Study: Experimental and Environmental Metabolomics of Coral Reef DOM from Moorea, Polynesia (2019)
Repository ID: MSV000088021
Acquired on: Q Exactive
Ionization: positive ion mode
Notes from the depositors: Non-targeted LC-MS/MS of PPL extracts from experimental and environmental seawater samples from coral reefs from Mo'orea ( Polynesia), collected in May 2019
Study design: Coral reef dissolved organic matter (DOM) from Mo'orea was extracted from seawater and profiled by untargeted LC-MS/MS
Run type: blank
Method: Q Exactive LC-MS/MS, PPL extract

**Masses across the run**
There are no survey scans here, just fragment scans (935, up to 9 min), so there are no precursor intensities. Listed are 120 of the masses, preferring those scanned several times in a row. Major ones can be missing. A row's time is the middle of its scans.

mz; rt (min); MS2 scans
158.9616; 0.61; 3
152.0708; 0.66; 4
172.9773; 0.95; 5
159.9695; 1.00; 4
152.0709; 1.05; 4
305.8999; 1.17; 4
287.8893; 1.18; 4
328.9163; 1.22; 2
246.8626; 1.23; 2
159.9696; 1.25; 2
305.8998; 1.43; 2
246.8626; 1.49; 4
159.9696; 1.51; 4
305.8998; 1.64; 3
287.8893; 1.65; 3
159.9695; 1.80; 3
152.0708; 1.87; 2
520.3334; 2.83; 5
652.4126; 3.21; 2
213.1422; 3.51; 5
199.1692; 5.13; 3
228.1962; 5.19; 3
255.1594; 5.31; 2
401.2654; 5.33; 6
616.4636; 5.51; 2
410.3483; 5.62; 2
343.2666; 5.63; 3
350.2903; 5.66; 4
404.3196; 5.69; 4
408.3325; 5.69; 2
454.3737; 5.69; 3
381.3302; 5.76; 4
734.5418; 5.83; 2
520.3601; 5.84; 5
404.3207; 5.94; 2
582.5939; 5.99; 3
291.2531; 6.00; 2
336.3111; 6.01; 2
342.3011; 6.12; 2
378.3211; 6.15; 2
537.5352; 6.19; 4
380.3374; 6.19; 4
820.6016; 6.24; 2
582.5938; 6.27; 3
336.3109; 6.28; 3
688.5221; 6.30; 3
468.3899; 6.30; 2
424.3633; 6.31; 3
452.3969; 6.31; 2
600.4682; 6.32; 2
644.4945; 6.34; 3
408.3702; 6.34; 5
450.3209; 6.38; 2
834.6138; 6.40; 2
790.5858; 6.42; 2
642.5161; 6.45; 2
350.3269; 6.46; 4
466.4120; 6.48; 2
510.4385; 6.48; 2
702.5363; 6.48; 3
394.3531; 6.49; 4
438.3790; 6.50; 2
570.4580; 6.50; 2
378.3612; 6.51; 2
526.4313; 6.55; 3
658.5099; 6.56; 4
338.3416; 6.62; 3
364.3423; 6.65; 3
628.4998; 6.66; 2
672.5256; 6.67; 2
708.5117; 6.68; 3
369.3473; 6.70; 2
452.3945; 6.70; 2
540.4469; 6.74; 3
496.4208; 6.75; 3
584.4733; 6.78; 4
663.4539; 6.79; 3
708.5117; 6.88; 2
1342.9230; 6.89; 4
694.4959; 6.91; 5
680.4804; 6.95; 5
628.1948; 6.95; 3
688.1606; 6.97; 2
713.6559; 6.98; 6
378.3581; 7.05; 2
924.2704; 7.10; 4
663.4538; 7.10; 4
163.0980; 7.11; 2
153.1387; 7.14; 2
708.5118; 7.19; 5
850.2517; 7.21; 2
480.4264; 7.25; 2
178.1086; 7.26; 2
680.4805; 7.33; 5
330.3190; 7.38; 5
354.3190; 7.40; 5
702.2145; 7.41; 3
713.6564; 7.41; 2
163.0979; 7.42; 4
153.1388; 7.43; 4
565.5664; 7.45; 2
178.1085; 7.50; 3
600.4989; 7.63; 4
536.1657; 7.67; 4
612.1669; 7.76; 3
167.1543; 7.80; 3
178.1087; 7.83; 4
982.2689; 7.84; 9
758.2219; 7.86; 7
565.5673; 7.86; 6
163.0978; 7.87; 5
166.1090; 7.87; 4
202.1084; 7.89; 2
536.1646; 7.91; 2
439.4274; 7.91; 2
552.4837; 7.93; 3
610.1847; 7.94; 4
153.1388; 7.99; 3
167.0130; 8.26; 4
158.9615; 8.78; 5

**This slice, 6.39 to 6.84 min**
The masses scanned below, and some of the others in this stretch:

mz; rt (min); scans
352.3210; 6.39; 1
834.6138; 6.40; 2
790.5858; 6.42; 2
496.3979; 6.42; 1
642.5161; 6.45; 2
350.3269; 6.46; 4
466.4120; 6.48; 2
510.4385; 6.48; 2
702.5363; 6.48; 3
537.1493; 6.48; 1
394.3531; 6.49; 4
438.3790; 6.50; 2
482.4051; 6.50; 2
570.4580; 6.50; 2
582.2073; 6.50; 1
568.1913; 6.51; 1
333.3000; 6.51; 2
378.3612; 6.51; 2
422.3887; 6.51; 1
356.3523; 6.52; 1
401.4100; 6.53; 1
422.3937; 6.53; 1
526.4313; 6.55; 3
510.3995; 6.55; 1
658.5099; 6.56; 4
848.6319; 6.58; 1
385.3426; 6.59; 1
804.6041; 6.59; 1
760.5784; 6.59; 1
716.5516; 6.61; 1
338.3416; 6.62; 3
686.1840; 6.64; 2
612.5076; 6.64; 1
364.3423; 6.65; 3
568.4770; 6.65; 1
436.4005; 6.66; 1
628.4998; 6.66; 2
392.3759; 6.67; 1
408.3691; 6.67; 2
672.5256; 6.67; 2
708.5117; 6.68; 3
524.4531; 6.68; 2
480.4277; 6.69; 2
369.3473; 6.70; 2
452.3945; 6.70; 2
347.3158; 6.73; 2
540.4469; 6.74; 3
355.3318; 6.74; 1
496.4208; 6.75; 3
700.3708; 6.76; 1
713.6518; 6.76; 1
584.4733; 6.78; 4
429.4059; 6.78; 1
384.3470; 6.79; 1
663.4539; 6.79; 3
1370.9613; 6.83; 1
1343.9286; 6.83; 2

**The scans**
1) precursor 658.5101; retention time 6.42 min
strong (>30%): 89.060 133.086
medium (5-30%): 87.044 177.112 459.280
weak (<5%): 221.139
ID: Likely formula C33H68O11 ([M+NH4]+, ion C33H72NO11+). (p = 0.78). Class: Organooxygen compounds.
Annotated peaks: m/z 87.044 C4H7O2+ | m/z 89.060 C4H9O2+ | m/z 177.112 C8H17O4+ | m/z 221.139 C10H21O5+ | m/z 459.280 C20H43O11+ loss of C13H29N
Chance of each structure for C33H68O11 [M+NH4]+: C13-Alcohol-10-ethoxylate, CCCCCCCCCCCCCOCCOCCOCCOCCOCCOCCOCCOCCOCCOCCO 0.23 | CCCCCCCCCCCC(C)OCCOCCOCCOCCOCCOCCOCCOCCOCCOCCO 0.20 | CC(C)CCCCCCCCCCOCCOCCOCCOCCOCCOCCOCCOCCOCCOCCO 0.05 | other 0.52

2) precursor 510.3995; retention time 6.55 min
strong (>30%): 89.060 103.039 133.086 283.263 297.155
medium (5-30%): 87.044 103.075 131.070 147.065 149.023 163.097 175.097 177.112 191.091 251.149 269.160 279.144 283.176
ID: Likely formula C26H52O8 ([M+NH4]+, ion C26H56NO8+). (p = 0.91).
Annotated peaks: m/z 87.044 C4H7O2+ | m/z 89.060 C4H9O2+ | m/z 103.039 C4H7O3+ | m/z 103.075 C5H11O2+ | m/z 131.070 C6H11O3+ | m/z 147.065 C6H11O4+ | m/z 149.023 C8H5O3+ | m/z 163.097 C7H15O4+ | m/z 175.097 C8H15O4+ | m/z 177.112 C8H17O4+ | m/z 191.091 C8H15O5+ | m/z 251.149 C11H23O6+ | m/z 269.160 C11H25O7+ | m/z 279.144 C12H23O7+ | m/z 283.176 C12H27O7+ | m/z 297.155 C12H25O8+
Chance of each structure for C26H52O8 [M+NH4]+: CCCCCCCCCCCCCCOCCOCCOCCOCCOCCOCC(=O)O 0.13 | other 0.87

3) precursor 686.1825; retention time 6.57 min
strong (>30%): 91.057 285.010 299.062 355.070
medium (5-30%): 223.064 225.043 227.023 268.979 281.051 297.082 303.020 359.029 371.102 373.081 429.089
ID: Reads as siloxane background ion. (p = 0.95)

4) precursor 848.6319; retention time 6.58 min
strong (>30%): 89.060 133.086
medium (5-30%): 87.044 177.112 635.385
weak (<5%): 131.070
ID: Best ion formula, uncertain: C42H90NO15+. (p = 0.58).
Annotated peaks: m/z 87.044 C4H7O2+ | m/z 89.060 C4H9O2+ | m/z 131.070 C6H11O3+ | m/z 177.112 C8H17O4+ | m/z 635.385 C28H59O15+
Chance of each structure for C42H86O15 [M+NH4]+: CCCCCCCCCCCCCCOCCOCCOCCOCCOCCOCCOCCOCCOCCOCCOCCOCCOCCOCCO 0.46 | other 0.54

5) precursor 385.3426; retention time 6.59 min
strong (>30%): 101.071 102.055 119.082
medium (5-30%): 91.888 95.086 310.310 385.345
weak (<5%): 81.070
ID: Likely formula C22H44N2O3 ([M+H]+, ion C22H45N2O3+). (p = 0.96).
Annotated peaks: m/z 81.070 C6H9+ | m/z 95.086 C7H11+ | m/z 101.071 C4H9N2O+ | m/z 102.055 C4H8NO2+ | m/z 119.082 C4H11N2O2+ | m/z 310.310 C20H40NO+ loss of C2H5NO2 | m/z 385.345 C22H45N2O3+ precursor
Chance of each structure for C22H44N2O3 [M+H]+: CCCCCCCCCCCCCCCCCC(=O)NC(CCN)C(=O)O (in silico) 0.11 | other 0.89

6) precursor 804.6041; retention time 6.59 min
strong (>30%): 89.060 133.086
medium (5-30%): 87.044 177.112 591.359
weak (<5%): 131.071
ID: Best ion formula, uncertain: C40H86NO14+. (p = 0.50).
Annotated peaks: m/z 87.044 C4H7O2+ | m/z 89.060 C4H9O2+ | m/z 131.071 C6H11O3+ | m/z 177.112 C8H17O4+ | m/z 591.359 C26H55O14+
Chance of each structure for C40H82O14 [M+NH4]+: CCCCCCCCCCCCCCOCCOCCOCCOCCOCCOCCOCCOCCOCCOCCOCCOCCOCCO 0.42 | other 0.58

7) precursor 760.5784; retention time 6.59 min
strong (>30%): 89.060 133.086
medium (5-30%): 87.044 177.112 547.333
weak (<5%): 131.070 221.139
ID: Likely formula C38H78O13 ([M+NH4]+, ion C38H82NO13+). (p = 0.81).
Annotated peaks: m/z 87.044 C4H7O2+ | m/z 89.060 C4H9O2+ | m/z 131.070 C6H11O3+ | m/z 177.112 C8H17O4+ | m/z 221.139 C10H21O5+ | m/z 547.333 C24H51O13+
Chance of each structure for C38H78O13 [M+NH4]+: CCCCCCCCCCCCCCOCCOCCOCCOCCOCCOCCOCCOCCOCCOCCOCCOCCO 0.36 | CCCCCCCCCCCCC(C)OCCOCCOCCOCCOCCOCCOCCOCCOCCOCCOCCOCCO (in silico) 0.03 | other 0.61

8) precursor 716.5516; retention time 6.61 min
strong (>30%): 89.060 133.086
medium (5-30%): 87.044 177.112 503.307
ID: Likely formula C36H74O12 ([M+NH4]+, ion C36H78NO12+). (p = 0.77). Class: Organooxygen compounds.
Annotated peaks: m/z 87.044 C4H7O2+ | m/z 89.060 C4H9O2+ | m/z 177.112 C8H17O4+ | m/z 503.307 C22H47O12+
Chance of each structure for C36H74O12 [M+NH4]+: CCCCCCCCCCCCCCOCCOCCOCCOCCOCCOCCOCCOCCOCCOCCOCCO 0.46 | other 0.54

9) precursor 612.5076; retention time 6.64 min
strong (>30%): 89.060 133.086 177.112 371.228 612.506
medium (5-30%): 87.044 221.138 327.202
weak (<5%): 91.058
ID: Likely formula C32H66O9 ([M+NH4]+, ion C32H70NO9+). (p = 0.95).
Annotated peaks: m/z 87.044 C4H7O2+ | m/z 327.202 C14H31O8+ | m/z 371.228 C16H35O9+ | m/z 612.506 C32H70NO9+ precursor
Chance of each structure for C32H66O9 [M+NH4]+: CCCCCCCCCCCCCCCCOCCOCCOCCOCCOCCOCCOCCOCCO 0.49 | CCCCCCCCCCCCCCC(C)OCCOCCOCCOCCOCCOCCOCCOCCO (in silico) 0.03 | other 0.48

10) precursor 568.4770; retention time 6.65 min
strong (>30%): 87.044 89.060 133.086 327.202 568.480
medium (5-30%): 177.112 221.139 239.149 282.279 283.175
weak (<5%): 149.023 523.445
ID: Likely formula C30H62O8 ([M+NH4]+, ion C30H66NO8+). (p = 0.86).
Annotated peaks: m/z 87.044 C4H7O2+ | m/z 239.149 C10H23O6+ | m/z 282.279 C18H36NO+ | m/z 283.175 C12H27O7+ | m/z 327.202 C14H31O8+ | m/z 568.480 C30H66NO8+ precursor
Chance of each structure for C30H62O8 [M+NH4]+: CCCCCCCCCCCCCCCCOCCOCCOCCOCCOCCOCCOCCO 0.43 | CCCCCCCCC(CCCCCC)COCCOCCOCCOCCOCCOCCOCCO 0.04 | other 0.53

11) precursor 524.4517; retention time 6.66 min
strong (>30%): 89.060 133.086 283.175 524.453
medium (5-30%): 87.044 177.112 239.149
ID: Likely formula C28H58O7 ([M+NH4]+, ion C28H62NO7+). (p = 0.93).
Annotated peaks: m/z 87.044 C4H7O2+ | m/z 239.149 C10H23O6+ | m/z 283.175 C12H27O7+ | m/z 524.453 C28H62NO7+ precursor
Chance of each structure for C28H58O7 [M+NH4]+: CCCCCCCCCCCCCCCCOCCOCCOCCOCCOCCOCCO 0.45 | CCCCCCCCCCCCCCC(C)OCCOCCOCCOCCOCCOCCO (in silico) 0.04 | other 0.51

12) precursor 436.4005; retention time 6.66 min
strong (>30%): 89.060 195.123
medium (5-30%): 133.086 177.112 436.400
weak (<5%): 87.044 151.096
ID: [M+NH4]+ of C24H50O5; a weak lead is 2-[2-[2-(2-hexadecoxyethoxy)ethoxy]ethoxy]ethanol, CCCCCCCCCCCCCCCCOCCOCCOCCOCCO or something close to it. (p = 0.52). Class: Organooxygen compounds.
Annotated peaks: m/z 87.044 C4H7O2+ | m/z 151.096 C6H15O4+ | m/z 195.123 C8H19O5+ | m/z 436.400 C24H54NO5+ precursor

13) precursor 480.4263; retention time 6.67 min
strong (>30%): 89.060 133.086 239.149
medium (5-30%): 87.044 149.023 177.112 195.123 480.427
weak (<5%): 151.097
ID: [M+NH4]+ of C26H54O6; a weak lead is 2-[2-[2-[2-(2-hexadecoxyethoxy)ethoxy]ethoxy]ethoxy]ethanol, CCCCCCCCCCCCCCCCOCCOCCOCCOCCOCCO or something close to it. (p = 0.55). Class: Organooxygen compounds.
Annotated peaks: m/z 87.044 C4H7O2+ | m/z 151.097 C6H15O4+ | m/z 195.123 C8H19O5+ | m/z 239.149 C10H23O6+ | m/z 480.427 C26H58NO6+ precursor

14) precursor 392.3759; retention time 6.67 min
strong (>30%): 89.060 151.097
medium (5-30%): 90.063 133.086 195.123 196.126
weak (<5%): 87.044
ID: Fragments with one fitting formula: 89.060 C4H9O2+.

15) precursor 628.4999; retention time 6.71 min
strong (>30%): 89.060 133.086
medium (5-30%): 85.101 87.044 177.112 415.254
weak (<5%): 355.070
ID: Likely formula C32H66O10 ([M+NH4]+, ion C32H70NO10+). (p = 0.94).
Annotated peaks: m/z 85.101 C6H13+ | m/z 87.044 C4H7O2+ | m/z 89.060 C4H9O2+ | m/z 177.112 C8H17O4+ | m/z 415.254 C18H39O10+

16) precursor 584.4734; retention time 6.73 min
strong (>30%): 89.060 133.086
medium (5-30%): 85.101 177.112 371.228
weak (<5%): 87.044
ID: [M+NH4]+ of C30H62O9; a weak lead is CCCCCCCCCCCCCCOCCOCCOCCOCCOCCOCCOCCOCCO or something close to it. (p = 0.59). Class: Organooxygen compounds.
Annotated peaks: m/z 85.101 C6H13+ | m/z 87.044 C4H7O2+ | m/z 89.060 C4H9O2+ | m/z 177.112 C8H17O4+ | m/z 371.228 C16H35O9+

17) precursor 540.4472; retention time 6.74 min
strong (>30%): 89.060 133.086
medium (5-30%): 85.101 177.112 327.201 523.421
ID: [M+NH4]+ of C28H58O8; a weak lead is CCCCCCCCCCCCCCOCCOCCOCCOCCOCCOCCOCCO or something close to it. (p = 0.60).
Annotated peaks: m/z 85.101 C6H13+ | m/z 327.201 C14H31O8+ | m/z 523.421 C28H59O8+ loss of NH3

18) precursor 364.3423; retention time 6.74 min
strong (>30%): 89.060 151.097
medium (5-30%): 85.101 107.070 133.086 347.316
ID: [M+NH4]+ of C20H42O4; a weak lead is 2-[2-(2-tetradecoxyethoxy)ethoxy]ethanol, CCCCCCCCCCCCCCOCCOCCOCCO or something close to it. (p = 0.61).
Annotated peaks: m/z 85.101 C6H13+ | m/z 107.070 C4H11O3+ | m/z 151.097 C6H15O4+ | m/z 347.316 C20H43O4+ loss of NH3

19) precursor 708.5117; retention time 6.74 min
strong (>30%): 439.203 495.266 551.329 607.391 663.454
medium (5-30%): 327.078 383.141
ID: Losses from the precursor: C2H7N to 663.454. Formula candidates: C44H71NO4P+, score 0.14.

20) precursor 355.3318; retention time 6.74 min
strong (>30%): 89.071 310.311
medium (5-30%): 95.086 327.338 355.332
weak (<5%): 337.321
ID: Likely formula C21H42N2O2 ([M+H]+, ion C21H43N2O2+). (p = 0.93).
Annotated peaks: m/z 89.071 C3H9N2O+ | m/z 95.086 C7H11+ | m/z 310.311 C20H40NO+ loss of CH3NO | m/z 327.338 C20H43N2O+ loss of CO | m/z 337.321 C21H41N2O+ loss of H2O | m/z 355.332 C21H43N2O2+ precursor

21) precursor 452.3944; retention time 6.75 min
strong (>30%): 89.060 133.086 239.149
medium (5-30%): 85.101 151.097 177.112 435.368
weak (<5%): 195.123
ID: [M+NH4]+ of C24H50O6; probably CCCCCCCCCCCCCCOCCOCCOCCOCCOCCO or a near isomer. (p = 0.74).
Annotated peaks: m/z 85.101 C6H13+ | m/z 151.097 C6H15O4+ | m/z 195.123 C8H19O5+ | m/z 239.149 C10H23O6+ | m/z 435.368 C24H51O6+ loss of NH3

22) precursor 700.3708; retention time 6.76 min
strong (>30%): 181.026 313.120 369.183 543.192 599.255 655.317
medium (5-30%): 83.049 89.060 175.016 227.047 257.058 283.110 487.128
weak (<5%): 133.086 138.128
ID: Fragments with one fitting formula: 89.060 C4H9O2+, 83.049 C5H7O+.

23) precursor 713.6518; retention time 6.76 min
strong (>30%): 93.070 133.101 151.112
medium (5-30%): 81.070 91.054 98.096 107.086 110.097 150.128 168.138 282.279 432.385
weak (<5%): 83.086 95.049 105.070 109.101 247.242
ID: Fragments with one fitting formula: 168.138 C10H18NO+, 151.112 C10H15O+, 150.128 C10H16N+, 110.097 C7H12N+, 107.086 C8H11+, 98.096 C6H12N+, 93.070 C7H9+, 91.054 C7H7+, 81.070 C6H9+.

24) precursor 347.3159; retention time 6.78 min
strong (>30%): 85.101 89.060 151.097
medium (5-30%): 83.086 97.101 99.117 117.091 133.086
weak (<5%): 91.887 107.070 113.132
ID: Appears at about the same time as scan 18, and together they fit one molecule, C20H42O4, as [M+NH4]+ there and [M+H]+ here. The ion is then C20H43O4+.
Annotated peaks: m/z 83.086 C6H11+ | m/z 85.101 C6H13+ | m/z 97.101 C7H13+ | m/z 99.117 C7H15+ | m/z 107.070 C4H11O3+ | m/z 113.132 C8H17+ | m/z 117.091 C6H13O2+ | m/z 151.097 C6H15O4+ loss of C14H28
Chance of each structure for C20H42O4 [M+H]+: 2-[2-(2-tetradecoxyethoxy)ethoxy]ethanol, CCCCCCCCCCCCCCOCCOCCOCCO 0.16 | CCCCCCCCCCCCOCCOCC(C)OCC(C)O (in silico) 0.05 | other 0.79

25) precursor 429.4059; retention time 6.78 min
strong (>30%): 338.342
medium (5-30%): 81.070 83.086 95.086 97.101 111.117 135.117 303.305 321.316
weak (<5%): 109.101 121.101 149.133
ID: Best ion formula, uncertain: C25H53N2O3+. (p = 0.78).
Annotated peaks: m/z 81.070 C6H9+ | m/z 83.086 C6H11+ | m/z 95.086 C7H11+ | m/z 97.101 C7H13+ | m/z 109.101 C8H13+ | m/z 111.117 C8H15+ | m/z 121.101 C9H13+ | m/z 135.117 C10H15+ | m/z 149.133 C11H17+ | m/z 303.305 C22H39+ | m/z 321.316 C22H41O+ | m/z 338.342 C22H44NO+ loss of C3H9NO2

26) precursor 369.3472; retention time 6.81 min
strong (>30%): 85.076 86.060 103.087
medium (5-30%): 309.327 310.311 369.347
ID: Likely formula C22H44N2O2 ([M+H]+, ion C22H45N2O2+). (p = 0.98).
Annotated peaks: m/z 85.076 C4H9N2+ | m/z 86.060 C4H8NO+ | m/z 103.087 C4H11N2O+ | m/z 309.327 C20H41N2+ loss of C2H4O2 | m/z 310.311 C20H40NO+ loss of C2H5NO | m/z 369.347 C22H45N2O2+ precursor
Chance of each structure for C22H44N2O2 [M+H]+: CCCCCCCCCCCCCCCCCC(=O)NCCNC(C)=O (in silico) 0.17 | other 0.83

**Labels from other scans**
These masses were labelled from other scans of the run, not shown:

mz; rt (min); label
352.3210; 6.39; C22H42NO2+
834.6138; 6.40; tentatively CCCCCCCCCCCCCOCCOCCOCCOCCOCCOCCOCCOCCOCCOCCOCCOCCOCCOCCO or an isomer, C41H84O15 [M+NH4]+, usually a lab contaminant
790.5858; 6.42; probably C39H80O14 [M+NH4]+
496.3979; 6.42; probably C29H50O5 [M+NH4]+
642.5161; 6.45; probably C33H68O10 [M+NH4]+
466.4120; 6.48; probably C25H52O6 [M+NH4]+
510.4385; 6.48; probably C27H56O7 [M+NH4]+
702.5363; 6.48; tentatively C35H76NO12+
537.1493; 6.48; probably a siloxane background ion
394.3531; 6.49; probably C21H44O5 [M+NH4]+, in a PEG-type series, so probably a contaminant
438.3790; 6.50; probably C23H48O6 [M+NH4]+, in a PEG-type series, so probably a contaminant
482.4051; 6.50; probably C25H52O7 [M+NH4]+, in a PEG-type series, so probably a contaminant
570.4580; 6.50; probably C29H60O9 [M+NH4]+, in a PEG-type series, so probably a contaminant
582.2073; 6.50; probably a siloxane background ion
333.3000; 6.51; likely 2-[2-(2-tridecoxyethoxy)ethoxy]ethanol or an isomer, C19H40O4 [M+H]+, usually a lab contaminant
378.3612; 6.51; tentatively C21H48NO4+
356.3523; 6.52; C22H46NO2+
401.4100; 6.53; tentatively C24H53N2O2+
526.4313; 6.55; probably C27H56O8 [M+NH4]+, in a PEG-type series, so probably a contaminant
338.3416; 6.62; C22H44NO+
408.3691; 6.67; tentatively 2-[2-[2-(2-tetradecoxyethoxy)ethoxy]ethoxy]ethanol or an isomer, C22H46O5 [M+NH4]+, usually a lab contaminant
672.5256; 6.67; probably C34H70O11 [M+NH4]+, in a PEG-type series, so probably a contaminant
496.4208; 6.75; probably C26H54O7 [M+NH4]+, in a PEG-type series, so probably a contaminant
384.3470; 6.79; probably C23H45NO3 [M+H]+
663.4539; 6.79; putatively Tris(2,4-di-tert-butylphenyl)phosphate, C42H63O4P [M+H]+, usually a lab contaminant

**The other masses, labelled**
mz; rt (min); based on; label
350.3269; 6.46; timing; probably [M+NH4]+ of the molecule that gives 333.3000 (likely 2-[2-(2-tridecoxyethoxy)ethoxy]ethanol or an isomer), usually a lab contaminant
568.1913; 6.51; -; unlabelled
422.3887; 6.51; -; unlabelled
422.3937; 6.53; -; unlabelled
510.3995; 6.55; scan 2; probably C26H52O8 [M+NH4]+
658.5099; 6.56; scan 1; probably C33H68O11 [M+NH4]+
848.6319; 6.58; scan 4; tentatively C42H90NO15+, in a PEG-type series, so probably a contaminant
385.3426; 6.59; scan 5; probably C22H44N2O3 [M+H]+
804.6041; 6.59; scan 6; tentatively C40H86NO14+, in a PEG-type series, so probably a contaminant
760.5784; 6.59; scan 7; probably C38H78O13 [M+NH4]+, in a PEG-type series, so probably a contaminant
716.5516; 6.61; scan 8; probably C36H74O12 [M+NH4]+, in a PEG-type series, so probably a contaminant
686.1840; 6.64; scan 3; probably a siloxane background ion
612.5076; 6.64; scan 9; probably C32H66O9 [M+NH4]+
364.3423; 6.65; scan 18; tentatively 2-[2-(2-tetradecoxyethoxy)ethoxy]ethanol or an isomer, C20H42O4 [M+NH4]+, usually a lab contaminant
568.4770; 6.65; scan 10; probably C30H62O8 [M+NH4]+
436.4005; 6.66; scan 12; tentatively 2-[2-[2-(2-hexadecoxyethoxy)ethoxy]ethoxy]ethanol or an isomer, C24H50O5 [M+NH4]+, usually a lab contaminant
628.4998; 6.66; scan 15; probably C32H66O10 [M+NH4]+, in a PEG-type series, so probably a contaminant
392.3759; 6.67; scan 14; unlabelled
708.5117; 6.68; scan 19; unlabelled
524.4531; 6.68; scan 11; probably C28H58O7 [M+NH4]+
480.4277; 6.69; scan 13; tentatively 2-[2-[2-[2-(2-hexadecoxyethoxy)ethoxy]ethoxy]ethoxy]ethanol or an isomer, C26H54O6 [M+NH4]+, usually a lab contaminant
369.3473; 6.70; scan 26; probably C22H44N2O2 [M+H]+
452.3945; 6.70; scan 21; likely CCCCCCCCCCCCCCOCCOCCOCCOCCOCCO or an isomer, C24H50O6 [M+NH4]+, usually a lab contaminant
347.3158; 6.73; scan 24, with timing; probably [M+H]+ of the molecule that gives 364.3423 (tentatively 2-[2-(2-tetradecoxyethoxy)ethoxy]ethanol or an isomer), usually a lab contaminant
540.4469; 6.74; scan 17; tentatively CCCCCCCCCCCCCCOCCOCCOCCOCCOCCOCCOCCO or an isomer, C28H58O8 [M+NH4]+, usually a lab contaminant
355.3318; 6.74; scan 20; probably C21H42N2O2 [M+H]+
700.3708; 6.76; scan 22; unlabelled
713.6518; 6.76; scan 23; unlabelled
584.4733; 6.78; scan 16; tentatively CCCCCCCCCCCCCCOCCOCCOCCOCCOCCOCCOCCOCCO or an isomer, C30H62O9 [M+NH4]+, usually a lab contaminant
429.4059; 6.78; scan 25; tentatively C25H53N2O3+
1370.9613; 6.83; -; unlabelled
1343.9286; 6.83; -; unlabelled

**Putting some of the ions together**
- At 6.51 min, 2 masses probably come from one molecule, likely 2-[2-(2-tridecoxyethoxy)ethoxy]ethanol or an isomer (C19H40O4), usually a lab contaminant: 333.3000 [M+H]+ and 350.3269 [M+NH4]+.
- At 6.65 min, 2 masses probably come from one molecule, tentatively 2-[2-(2-tetradecoxyethoxy)ethoxy]ethanol or an isomer (C20H42O4), usually a lab contaminant: 364.3423 [M+NH4]+ and 347.3158 [M+H]+.